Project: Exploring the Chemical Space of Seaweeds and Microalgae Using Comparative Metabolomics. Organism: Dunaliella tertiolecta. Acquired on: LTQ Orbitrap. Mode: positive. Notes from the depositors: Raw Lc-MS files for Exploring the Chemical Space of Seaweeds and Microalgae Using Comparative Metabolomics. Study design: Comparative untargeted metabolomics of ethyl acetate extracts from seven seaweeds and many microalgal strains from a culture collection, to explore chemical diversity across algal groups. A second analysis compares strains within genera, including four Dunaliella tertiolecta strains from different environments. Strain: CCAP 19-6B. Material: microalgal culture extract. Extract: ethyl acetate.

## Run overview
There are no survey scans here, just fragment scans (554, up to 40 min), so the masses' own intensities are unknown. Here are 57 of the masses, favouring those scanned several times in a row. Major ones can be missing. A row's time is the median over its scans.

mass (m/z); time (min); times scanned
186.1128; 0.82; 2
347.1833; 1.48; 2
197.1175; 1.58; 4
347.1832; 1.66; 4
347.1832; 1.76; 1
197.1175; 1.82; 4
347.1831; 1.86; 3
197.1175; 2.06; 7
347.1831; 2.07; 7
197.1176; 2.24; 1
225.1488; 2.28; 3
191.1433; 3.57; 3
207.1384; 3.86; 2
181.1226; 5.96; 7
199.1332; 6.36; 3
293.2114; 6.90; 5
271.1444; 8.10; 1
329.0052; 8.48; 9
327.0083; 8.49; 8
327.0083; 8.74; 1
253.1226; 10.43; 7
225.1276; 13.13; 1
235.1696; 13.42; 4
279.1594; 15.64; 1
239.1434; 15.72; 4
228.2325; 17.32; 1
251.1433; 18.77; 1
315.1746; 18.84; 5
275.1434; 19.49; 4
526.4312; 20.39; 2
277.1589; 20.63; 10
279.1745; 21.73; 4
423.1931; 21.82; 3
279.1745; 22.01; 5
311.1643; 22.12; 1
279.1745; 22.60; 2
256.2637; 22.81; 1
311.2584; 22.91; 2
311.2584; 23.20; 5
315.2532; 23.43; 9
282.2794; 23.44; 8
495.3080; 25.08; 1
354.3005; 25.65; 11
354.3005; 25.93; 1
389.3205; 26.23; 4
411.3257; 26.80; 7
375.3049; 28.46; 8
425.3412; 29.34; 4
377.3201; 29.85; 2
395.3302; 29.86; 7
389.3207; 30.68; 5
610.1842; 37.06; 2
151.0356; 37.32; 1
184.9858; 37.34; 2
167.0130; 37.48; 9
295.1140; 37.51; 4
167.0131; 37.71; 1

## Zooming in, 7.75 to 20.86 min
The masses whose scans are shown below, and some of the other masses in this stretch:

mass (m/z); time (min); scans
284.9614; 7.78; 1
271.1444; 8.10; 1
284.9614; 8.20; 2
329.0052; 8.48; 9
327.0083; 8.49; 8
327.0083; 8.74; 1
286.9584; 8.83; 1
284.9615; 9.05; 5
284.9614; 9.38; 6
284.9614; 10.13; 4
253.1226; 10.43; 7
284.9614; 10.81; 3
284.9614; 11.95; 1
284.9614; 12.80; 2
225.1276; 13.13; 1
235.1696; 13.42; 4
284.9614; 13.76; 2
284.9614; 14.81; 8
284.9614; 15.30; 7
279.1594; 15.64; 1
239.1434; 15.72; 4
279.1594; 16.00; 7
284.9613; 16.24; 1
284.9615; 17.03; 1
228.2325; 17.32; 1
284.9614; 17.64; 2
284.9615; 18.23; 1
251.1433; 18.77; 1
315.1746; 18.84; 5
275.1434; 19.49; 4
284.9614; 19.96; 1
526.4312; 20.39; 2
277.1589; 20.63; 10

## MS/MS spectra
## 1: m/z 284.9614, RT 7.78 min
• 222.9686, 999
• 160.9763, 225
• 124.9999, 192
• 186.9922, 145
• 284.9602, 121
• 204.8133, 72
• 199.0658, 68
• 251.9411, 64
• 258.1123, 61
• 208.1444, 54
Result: [M+H]+ of C6H12Cl3O4P, probably Tris(2-chloroethyl) phosphate, O=P(OCCCl)(OCCCl)OCCCl. Class: Organic phosphoric acids and derivatives. This scan alone may not settle the call.
Ranked candidates for C6H12Cl3O4P [M+H]+: 0.89 Tris(2-chloroethyl) phosphate, O=P(OCCCl)(OCCCl)OCCCl | 0.11 something else

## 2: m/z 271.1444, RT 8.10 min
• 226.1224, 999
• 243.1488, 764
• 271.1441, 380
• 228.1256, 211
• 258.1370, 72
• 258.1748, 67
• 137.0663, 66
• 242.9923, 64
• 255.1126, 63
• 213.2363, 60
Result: Neutral losses: CO to 243.1488, CH3NO to 226.1224. Likely formula C16H18N2O2 ([M+H]+, ion C16H19N2O2+).

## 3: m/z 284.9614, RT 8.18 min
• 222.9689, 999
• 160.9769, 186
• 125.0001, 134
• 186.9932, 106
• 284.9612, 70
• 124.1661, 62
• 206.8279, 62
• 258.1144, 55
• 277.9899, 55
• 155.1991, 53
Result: [M+H]+ of C6H12Cl3O4P, probably Tris(2-chloroethyl) phosphate, O=P(OCCCl)(OCCCl)OCCCl. Class: Organic phosphoric acids and derivatives. This scan alone may not settle the call.
Ranked candidates for C6H12Cl3O4P [M+H]+: 0.85 Tris(2-chloroethyl) phosphate, O=P(OCCCl)(OCCCl)OCCCl | 0.15 something else

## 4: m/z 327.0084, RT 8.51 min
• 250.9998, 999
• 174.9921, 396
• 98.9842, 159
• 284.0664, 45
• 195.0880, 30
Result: Likely formula C9H18Cl3O4P ([M+H]+, ion C9H19Cl3O4P+). Class: Organic phosphoric acids and derivatives.

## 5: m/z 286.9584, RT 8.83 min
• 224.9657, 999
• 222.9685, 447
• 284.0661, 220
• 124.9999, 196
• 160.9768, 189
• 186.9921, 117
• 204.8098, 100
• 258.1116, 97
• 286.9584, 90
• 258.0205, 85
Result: Tentative composition C6H13Cl3O4P+. The selected precursor is its M+2 isotope peak.

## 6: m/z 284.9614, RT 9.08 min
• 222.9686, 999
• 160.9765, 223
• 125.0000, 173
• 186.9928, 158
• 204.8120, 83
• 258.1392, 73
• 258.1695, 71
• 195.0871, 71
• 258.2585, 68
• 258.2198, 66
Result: [M+H]+ of C6H12Cl3O4P; best candidate, uncertain: Tris(2-chloroethyl) phosphate, O=P(OCCCl)(OCCCl)OCCCl. This scan alone may not settle the call.
Ranked candidates for C6H12Cl3O4P [M+H]+: 0.58 Tris(2-chloroethyl) phosphate, O=P(OCCCl)(OCCCl)OCCCl | 0.42 something else

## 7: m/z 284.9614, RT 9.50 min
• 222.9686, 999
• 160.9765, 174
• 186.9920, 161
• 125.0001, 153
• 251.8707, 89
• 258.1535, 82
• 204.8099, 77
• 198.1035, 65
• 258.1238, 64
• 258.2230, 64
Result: [M+H]+ of C6H12Cl3O4P; best candidate, uncertain: Tris(2-chloroethyl) phosphate, O=P(OCCCl)(OCCCl)OCCCl. Class: Organic phosphoric acids and derivatives.
Ranked candidates for C6H12Cl3O4P [M+H]+: 0.62 Tris(2-chloroethyl) phosphate, O=P(OCCCl)(OCCCl)OCCCl | 0.38 something else

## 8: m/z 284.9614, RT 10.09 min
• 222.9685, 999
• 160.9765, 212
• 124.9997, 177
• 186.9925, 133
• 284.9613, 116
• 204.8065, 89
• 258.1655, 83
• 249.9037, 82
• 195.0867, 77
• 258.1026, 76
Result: [M+H]+ of C6H12Cl3O4P, probably Tris(2-chloroethyl) phosphate, O=P(OCCCl)(OCCCl)OCCCl. Class: Organic phosphoric acids and derivatives.
Ranked candidates for C6H12Cl3O4P [M+H]+: 0.87 Tris(2-chloroethyl) phosphate, O=P(OCCCl)(OCCCl)OCCCl | 0.13 something else

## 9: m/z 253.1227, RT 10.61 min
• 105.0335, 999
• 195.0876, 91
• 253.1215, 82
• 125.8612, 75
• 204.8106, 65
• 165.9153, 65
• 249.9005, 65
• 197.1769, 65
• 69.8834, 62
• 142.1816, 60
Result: Tentative composition C17H17O2+. This scan alone may not settle the call.

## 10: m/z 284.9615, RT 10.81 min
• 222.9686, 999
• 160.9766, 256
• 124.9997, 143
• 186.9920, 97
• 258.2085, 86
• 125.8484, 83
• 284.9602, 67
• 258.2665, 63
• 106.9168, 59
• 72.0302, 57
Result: [M+H]+ of C6H12Cl3O4P, probably Tris(2-chloroethyl) phosphate, O=P(OCCCl)(OCCCl)OCCCl. Class: Organic phosphoric acids and derivatives. This scan alone may not settle the call.
Ranked candidates for C6H12Cl3O4P [M+H]+: 0.87 Tris(2-chloroethyl) phosphate, O=P(OCCCl)(OCCCl)OCCCl | 0.13 something else

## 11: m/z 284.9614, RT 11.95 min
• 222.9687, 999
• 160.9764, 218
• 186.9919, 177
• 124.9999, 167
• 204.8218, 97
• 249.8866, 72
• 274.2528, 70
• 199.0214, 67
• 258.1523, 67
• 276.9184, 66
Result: [M+H]+ of C6H12Cl3O4P; best candidate, uncertain: Tris(2-chloroethyl) phosphate, O=P(OCCCl)(OCCCl)OCCCl. Class: Organic phosphoric acids and derivatives.
Ranked candidates for C6H12Cl3O4P [M+H]+: 0.62 Tris(2-chloroethyl) phosphate, O=P(OCCCl)(OCCCl)OCCCl | 0.38 something else

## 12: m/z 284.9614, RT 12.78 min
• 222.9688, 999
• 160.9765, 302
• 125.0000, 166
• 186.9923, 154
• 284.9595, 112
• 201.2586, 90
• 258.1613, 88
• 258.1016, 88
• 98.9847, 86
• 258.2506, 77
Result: [M+H]+ of C6H12Cl3O4P, probably Tris(2-chloroethyl) phosphate, O=P(OCCCl)(OCCCl)OCCCl. Class: Organic phosphoric acids and derivatives. This scan alone may not settle the call.
Ranked candidates for C6H12Cl3O4P [M+H]+: 0.89 Tris(2-chloroethyl) phosphate, O=P(OCCCl)(OCCCl)OCCCl | 0.11 something else

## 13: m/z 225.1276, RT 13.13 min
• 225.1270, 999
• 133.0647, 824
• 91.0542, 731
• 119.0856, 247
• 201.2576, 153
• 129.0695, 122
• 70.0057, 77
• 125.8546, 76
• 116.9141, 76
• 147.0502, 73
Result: Tentative composition C16H17O+.
Ranked candidates for C16H16O [M+H]+: 0.12 3,4-Diphenyltetrahydrofuran, c1ccc(C2COCC2c2ccccc2)cc1 | 0.88 something else

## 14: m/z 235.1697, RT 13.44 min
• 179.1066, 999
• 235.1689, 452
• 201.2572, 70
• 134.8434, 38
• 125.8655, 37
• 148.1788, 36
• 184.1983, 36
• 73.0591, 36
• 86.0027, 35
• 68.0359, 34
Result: Neutral losses: C4H8 to 179.1066. Tentative composition C15H23O2+. This scan alone may not settle the call.

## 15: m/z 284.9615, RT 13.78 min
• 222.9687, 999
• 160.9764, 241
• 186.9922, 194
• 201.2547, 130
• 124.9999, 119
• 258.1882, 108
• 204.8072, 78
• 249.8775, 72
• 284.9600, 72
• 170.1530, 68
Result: [M+H]+ of C6H12Cl3O4P, probably Tris(2-chloroethyl) phosphate, O=P(OCCCl)(OCCCl)OCCCl. Class: Organic phosphoric acids and derivatives. This scan alone may not settle the call.
Ranked candidates for C6H12Cl3O4P [M+H]+: 0.89 Tris(2-chloroethyl) phosphate, O=P(OCCCl)(OCCCl)OCCCl | 0.11 something else

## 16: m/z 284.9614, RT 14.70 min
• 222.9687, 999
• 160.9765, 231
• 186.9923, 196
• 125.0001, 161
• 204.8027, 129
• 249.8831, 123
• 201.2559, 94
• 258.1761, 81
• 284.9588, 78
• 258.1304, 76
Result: [M+H]+ of C6H12Cl3O4P, probably Tris(2-chloroethyl) phosphate, O=P(OCCCl)(OCCCl)OCCCl. Class: Organic phosphoric acids and derivatives. This scan alone may not settle the call.
Ranked candidates for C6H12Cl3O4P [M+H]+: 0.81 Tris(2-chloroethyl) phosphate, O=P(OCCCl)(OCCCl)OCCCl | 0.19 something else

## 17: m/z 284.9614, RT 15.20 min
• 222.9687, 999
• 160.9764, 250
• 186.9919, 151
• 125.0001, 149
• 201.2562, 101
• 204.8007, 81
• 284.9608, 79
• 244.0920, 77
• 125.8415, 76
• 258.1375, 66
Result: [M+H]+ of C6H12Cl3O4P; best candidate, uncertain: Tris(2-chloroethyl) phosphate, O=P(OCCCl)(OCCCl)OCCCl. Class: Organic phosphoric acids and derivatives.
Ranked candidates for C6H12Cl3O4P [M+H]+: 0.62 Tris(2-chloroethyl) phosphate, O=P(OCCCl)(OCCCl)OCCCl | 0.38 something else

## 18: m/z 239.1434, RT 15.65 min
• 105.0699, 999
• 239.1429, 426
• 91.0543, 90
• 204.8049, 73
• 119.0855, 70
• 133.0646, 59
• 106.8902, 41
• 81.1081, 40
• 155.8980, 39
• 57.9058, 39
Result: Likely formula C17H18O ([M+H]+, ion C17H19O+). This scan alone may not settle the call.

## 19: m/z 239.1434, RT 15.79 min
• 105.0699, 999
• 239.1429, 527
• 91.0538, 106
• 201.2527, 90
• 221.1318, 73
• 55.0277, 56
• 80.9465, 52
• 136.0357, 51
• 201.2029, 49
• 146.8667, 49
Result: Likely formula C17H18O ([M+H]+, ion C17H19O+). This scan alone may not settle the call.

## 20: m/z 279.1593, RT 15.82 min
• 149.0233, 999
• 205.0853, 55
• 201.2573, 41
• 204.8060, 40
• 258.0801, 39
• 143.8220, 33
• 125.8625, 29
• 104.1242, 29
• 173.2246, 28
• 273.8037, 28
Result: Tentatively Dibutyl phthalate, CCCCOC(=O)c1ccccc1C(=O)OCCCC or a related isomer (C16H22O4, [M+H]+). Class: Benzene and substituted derivatives.
Ranked candidates for C16H22O4 [M+H]+: 0.44 Dibutyl phthalate, CCCCOC(=O)c1ccccc1C(=O)OCCCC | 0.08 Butyl isobutyl phthalate, CCCCOC(=O)c1ccccc1C(=O)OCC(C)C | 0.04 Diisobutyl phthalate, CC(C)COC(=O)c1ccccc1C(=O)OCC(C)C | 0.44 something else

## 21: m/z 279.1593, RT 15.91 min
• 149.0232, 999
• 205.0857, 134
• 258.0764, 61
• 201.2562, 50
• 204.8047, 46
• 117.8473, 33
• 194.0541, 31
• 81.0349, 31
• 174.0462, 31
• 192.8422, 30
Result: Tentatively Dibutyl phthalate, CCCCOC(=O)c1ccccc1C(=O)OCCCC or a related isomer (C16H22O4, [M+H]+). Class: Benzene and substituted derivatives.
Ranked candidates for C16H22O4 [M+H]+: 0.44 Dibutyl phthalate, CCCCOC(=O)c1ccccc1C(=O)OCCCC | 0.10 Butyl isobutyl phthalate, CCCCOC(=O)c1ccccc1C(=O)OCC(C)C | 0.04 Diisobutyl phthalate, CC(C)COC(=O)c1ccccc1C(=O)OCC(C)C | 0.42 something else

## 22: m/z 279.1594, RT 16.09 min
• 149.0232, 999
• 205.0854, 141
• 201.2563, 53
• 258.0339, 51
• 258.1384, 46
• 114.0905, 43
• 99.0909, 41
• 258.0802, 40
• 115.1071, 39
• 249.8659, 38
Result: Assigned ions: 205.0854 C12H13O3+, 149.0232 C8H5O3+. Tentatively Dibutyl phthalate, CCCCOC(=O)c1ccccc1C(=O)OCCCC or a related isomer (C16H22O4, [M+H]+). Class: Benzene and substituted derivatives.
Ranked candidates for C16H22O4 [M+H]+: 0.44 Dibutyl phthalate, CCCCOC(=O)c1ccccc1C(=O)OCCCC | 0.10 Butyl isobutyl phthalate, CCCCOC(=O)c1ccccc1C(=O)OCC(C)C | 0.04 Diisobutyl phthalate, CC(C)COC(=O)c1ccccc1C(=O)OCC(C)C | 0.42 something else

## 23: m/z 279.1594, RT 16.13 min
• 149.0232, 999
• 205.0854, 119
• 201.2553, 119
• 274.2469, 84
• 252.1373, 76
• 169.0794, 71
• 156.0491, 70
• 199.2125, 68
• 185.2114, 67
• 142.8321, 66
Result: Tentatively Dibutyl phthalate, CCCCOC(=O)c1ccccc1C(=O)OCCCC or a related isomer (C16H22O4, [M+H]+). Class: Benzene and substituted derivatives.
Ranked candidates for C16H22O4 [M+H]+: 0.44 Dibutyl phthalate, CCCCOC(=O)c1ccccc1C(=O)OCCCC | 0.06 Butyl isobutyl phthalate, CCCCOC(=O)c1ccccc1C(=O)OCC(C)C | 0.03 Diisobutyl phthalate, CC(C)COC(=O)c1ccccc1C(=O)OCC(C)C | 0.47 something else

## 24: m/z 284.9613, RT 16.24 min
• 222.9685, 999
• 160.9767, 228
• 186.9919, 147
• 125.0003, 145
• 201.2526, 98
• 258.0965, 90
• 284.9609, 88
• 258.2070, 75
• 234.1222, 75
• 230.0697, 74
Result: [M+H]+ of C6H12Cl3O4P; best candidate, uncertain: Tris(2-chloroethyl) phosphate, O=P(OCCCl)(OCCCl)OCCCl. Class: Organic phosphoric acids and derivatives.
Ranked candidates for C6H12Cl3O4P [M+H]+: 0.62 Tris(2-chloroethyl) phosphate, O=P(OCCCl)(OCCCl)OCCCl | 0.38 something else

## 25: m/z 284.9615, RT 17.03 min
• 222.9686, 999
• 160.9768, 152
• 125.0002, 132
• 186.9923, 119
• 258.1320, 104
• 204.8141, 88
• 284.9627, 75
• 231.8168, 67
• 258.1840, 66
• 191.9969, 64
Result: [M+H]+ of C6H12Cl3O4P, probably Tris(2-chloroethyl) phosphate, O=P(OCCCl)(OCCCl)OCCCl. This scan alone may not settle the call.
Ranked candidates for C6H12Cl3O4P [M+H]+: 0.84 Tris(2-chloroethyl) phosphate, O=P(OCCCl)(OCCCl)OCCCl | 0.16 something else

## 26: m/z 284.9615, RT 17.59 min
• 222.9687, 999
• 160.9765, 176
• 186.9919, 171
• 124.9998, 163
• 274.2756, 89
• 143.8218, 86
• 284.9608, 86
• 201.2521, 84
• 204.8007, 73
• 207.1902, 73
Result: [M+H]+ of C6H12Cl3O4P; best candidate, uncertain: Tris(2-chloroethyl) phosphate, O=P(OCCCl)(OCCCl)OCCCl. Class: Organic phosphoric acids and derivatives.
Ranked candidates for C6H12Cl3O4P [M+H]+: 0.62 Tris(2-chloroethyl) phosphate, O=P(OCCCl)(OCCCl)OCCCl | 0.38 something else

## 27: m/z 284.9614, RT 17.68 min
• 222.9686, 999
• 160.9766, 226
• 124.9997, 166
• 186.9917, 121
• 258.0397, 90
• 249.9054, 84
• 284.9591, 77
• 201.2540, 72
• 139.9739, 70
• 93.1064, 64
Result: [M+H]+ of C6H12Cl3O4P, probably Tris(2-chloroethyl) phosphate, O=P(OCCCl)(OCCCl)OCCCl. Class: Organic phosphoric acids and derivatives. This scan alone may not settle the call.
Ranked candidates for C6H12Cl3O4P [M+H]+: 0.89 Tris(2-chloroethyl) phosphate, O=P(OCCCl)(OCCCl)OCCCl | 0.11 something else

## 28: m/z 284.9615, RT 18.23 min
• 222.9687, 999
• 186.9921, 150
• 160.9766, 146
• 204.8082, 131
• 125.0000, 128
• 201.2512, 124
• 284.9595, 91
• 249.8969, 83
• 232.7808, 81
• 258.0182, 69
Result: [M+H]+ of C6H12Cl3O4P, probably Tris(2-chloroethyl) phosphate, O=P(OCCCl)(OCCCl)OCCCl. Class: Organic phosphoric acids and derivatives.
Ranked candidates for C6H12Cl3O4P [M+H]+: 0.87 Tris(2-chloroethyl) phosphate, O=P(OCCCl)(OCCCl)OCCCl | 0.13 something else

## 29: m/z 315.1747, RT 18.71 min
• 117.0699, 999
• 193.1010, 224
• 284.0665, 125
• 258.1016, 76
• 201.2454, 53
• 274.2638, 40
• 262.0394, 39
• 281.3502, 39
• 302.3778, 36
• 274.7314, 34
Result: By mass alone: 117.0699 C9H9+. Formula candidates: C23H23O+, score 0.32. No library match.

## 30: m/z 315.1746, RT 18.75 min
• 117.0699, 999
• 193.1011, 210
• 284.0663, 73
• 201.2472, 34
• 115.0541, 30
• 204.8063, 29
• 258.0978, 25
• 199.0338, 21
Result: By mass alone: 117.0699 C9H9+. Formula candidates: C23H23O+, score 0.78. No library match.

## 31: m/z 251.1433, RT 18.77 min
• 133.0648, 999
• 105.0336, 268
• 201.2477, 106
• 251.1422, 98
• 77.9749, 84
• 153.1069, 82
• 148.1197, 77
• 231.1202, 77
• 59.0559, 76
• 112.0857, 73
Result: Formula candidates: C18H19O+, score 0.09. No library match.

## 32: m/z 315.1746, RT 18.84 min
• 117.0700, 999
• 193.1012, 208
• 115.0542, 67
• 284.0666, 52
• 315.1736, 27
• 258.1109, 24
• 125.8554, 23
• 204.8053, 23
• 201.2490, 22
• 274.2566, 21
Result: By mass alone: 117.0700 C9H9+, 115.0542 C9H7+. Formula candidates: C23H23O+, score 0.69. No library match.

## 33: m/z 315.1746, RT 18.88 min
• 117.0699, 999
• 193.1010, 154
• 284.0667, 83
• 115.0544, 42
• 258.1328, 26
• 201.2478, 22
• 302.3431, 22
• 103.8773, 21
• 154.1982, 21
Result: By mass alone: 117.0699 C9H9+. Formula candidates: C23H23O+, score 0.73. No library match.

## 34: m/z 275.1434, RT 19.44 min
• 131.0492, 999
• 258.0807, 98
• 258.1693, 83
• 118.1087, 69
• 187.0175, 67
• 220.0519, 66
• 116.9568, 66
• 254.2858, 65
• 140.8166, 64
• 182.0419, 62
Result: Formula candidates: C20H19O+, score 0.11. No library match.

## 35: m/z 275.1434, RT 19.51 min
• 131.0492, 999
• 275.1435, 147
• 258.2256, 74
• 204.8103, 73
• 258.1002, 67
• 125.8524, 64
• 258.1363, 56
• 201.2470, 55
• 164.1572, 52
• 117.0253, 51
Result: Formula candidates: C20H19O+, score 0.14. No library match.

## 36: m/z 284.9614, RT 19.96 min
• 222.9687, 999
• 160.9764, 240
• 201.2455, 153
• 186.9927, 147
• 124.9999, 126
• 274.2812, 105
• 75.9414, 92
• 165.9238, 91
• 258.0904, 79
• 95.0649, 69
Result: [M+H]+ of C6H12Cl3O4P, probably Tris(2-chloroethyl) phosphate, O=P(OCCCl)(OCCCl)OCCCl. Class: Organic phosphoric acids and derivatives.
Ranked candidates for C6H12Cl3O4P [M+H]+: 0.87 Tris(2-chloroethyl) phosphate, O=P(OCCCl)(OCCCl)OCCCl | 0.13 something else

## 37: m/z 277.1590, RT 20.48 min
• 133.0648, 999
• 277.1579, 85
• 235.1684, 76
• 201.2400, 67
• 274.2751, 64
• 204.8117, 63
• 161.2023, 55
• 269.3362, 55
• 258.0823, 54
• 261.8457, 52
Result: Formula candidates: C20H21O+, score 0.23. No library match.

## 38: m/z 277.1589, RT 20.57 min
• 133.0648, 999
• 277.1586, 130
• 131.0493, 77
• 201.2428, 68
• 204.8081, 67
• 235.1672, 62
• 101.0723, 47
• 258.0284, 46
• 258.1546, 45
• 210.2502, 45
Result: Formula candidates: C20H21O+, score 0.18. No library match.

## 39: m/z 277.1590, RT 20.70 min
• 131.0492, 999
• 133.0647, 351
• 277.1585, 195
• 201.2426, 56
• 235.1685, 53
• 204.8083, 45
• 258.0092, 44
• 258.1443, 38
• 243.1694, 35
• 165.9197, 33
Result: Formula candidates: C20H21O+, score 0.48. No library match.

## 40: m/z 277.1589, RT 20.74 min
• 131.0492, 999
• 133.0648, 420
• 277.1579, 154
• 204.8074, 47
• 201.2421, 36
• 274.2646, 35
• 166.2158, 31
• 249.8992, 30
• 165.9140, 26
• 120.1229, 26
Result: Formula candidates: C20H21O+, score 0.28. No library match.

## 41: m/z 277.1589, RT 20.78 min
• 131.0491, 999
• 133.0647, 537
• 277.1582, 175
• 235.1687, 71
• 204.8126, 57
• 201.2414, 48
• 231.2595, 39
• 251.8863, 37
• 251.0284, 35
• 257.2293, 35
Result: Formula candidates: C20H21O+, score 0.77. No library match.

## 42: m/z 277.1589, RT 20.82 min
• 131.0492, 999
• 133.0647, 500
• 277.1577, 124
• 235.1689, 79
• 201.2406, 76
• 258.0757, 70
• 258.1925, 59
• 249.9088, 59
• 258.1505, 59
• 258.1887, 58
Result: Formula candidates: C20H21O+, score 0.16. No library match.

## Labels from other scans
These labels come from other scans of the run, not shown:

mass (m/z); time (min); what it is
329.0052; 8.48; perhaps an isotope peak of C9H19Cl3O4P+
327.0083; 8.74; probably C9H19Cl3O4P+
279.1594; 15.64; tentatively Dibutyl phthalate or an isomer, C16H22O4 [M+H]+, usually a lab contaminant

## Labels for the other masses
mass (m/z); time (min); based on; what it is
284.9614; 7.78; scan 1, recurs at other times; likely Tris(2-chloroethyl) phosphate, C6H12Cl3O4P [M+H]+, usually a lab contaminant (perhaps background, or a peak's tail)
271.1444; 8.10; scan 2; probably C16H18N2O2 [M+H]+
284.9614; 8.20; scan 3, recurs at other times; likely Tris(2-chloroethyl) phosphate, C6H12Cl3O4P [M+H]+, usually a lab contaminant (perhaps background, or a peak's tail)
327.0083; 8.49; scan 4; probably C9H18Cl3O4P [M+H]+
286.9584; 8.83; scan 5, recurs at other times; perhaps an isotope peak of C6H13Cl3O4P+ (perhaps background, or a peak's tail)
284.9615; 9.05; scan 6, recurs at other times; tentatively Tris(2-chloroethyl) phosphate, C6H12Cl3O4P [M+H]+, usually a lab contaminant (perhaps background, or a peak's tail)
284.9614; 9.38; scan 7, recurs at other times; tentatively Tris(2-chloroethyl) phosphate, C6H12Cl3O4P [M+H]+, usually a lab contaminant (perhaps background, or a peak's tail)
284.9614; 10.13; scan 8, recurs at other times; likely Tris(2-chloroethyl) phosphate, C6H12Cl3O4P [M+H]+, usually a lab contaminant (perhaps background, or a peak's tail)
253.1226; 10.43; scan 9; tentatively C17H17O2+
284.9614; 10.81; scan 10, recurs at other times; likely Tris(2-chloroethyl) phosphate, C6H12Cl3O4P [M+H]+, usually a lab contaminant (perhaps background, or a peak's tail)
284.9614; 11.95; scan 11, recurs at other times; tentatively Tris(2-chloroethyl) phosphate, C6H12Cl3O4P [M+H]+, usually a lab contaminant (perhaps background, or a peak's tail)
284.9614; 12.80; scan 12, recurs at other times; likely Tris(2-chloroethyl) phosphate, C6H12Cl3O4P [M+H]+, usually a lab contaminant (perhaps background, or a peak's tail)
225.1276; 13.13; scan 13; tentatively C16H17O+
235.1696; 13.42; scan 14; tentatively C15H23O2+
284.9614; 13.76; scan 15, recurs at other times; likely Tris(2-chloroethyl) phosphate, C6H12Cl3O4P [M+H]+, usually a lab contaminant (perhaps background, or a peak's tail)
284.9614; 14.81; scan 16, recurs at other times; likely Tris(2-chloroethyl) phosphate, C6H12Cl3O4P [M+H]+, usually a lab contaminant (perhaps background, or a peak's tail)
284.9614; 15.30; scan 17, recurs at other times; tentatively Tris(2-chloroethyl) phosphate, C6H12Cl3O4P [M+H]+, usually a lab contaminant (perhaps background, or a peak's tail)
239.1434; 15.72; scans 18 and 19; probably C17H18O [M+H]+
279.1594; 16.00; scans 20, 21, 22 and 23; tentatively Dibutyl phthalate or an isomer, C16H22O4 [M+H]+, usually a lab contaminant
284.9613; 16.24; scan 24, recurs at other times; tentatively Tris(2-chloroethyl) phosphate, C6H12Cl3O4P [M+H]+, usually a lab contaminant (perhaps background, or a peak's tail)
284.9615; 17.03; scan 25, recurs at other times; likely Tris(2-chloroethyl) phosphate, C6H12Cl3O4P [M+H]+, usually a lab contaminant (perhaps background, or a peak's tail)
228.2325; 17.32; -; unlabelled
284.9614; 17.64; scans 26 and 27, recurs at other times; likely Tris(2-chloroethyl) phosphate, C6H12Cl3O4P [M+H]+, usually a lab contaminant (perhaps background, or a peak's tail)
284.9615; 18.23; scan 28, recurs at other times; likely Tris(2-chloroethyl) phosphate, C6H12Cl3O4P [M+H]+, usually a lab contaminant (perhaps background, or a peak's tail)
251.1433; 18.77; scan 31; unlabelled
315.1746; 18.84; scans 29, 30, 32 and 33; unlabelled
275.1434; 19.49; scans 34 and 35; unlabelled
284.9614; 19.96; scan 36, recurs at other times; likely Tris(2-chloroethyl) phosphate, C6H12Cl3O4P [M+H]+, usually a lab contaminant (perhaps background, or a peak's tail)
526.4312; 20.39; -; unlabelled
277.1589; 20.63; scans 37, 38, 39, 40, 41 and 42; unlabelled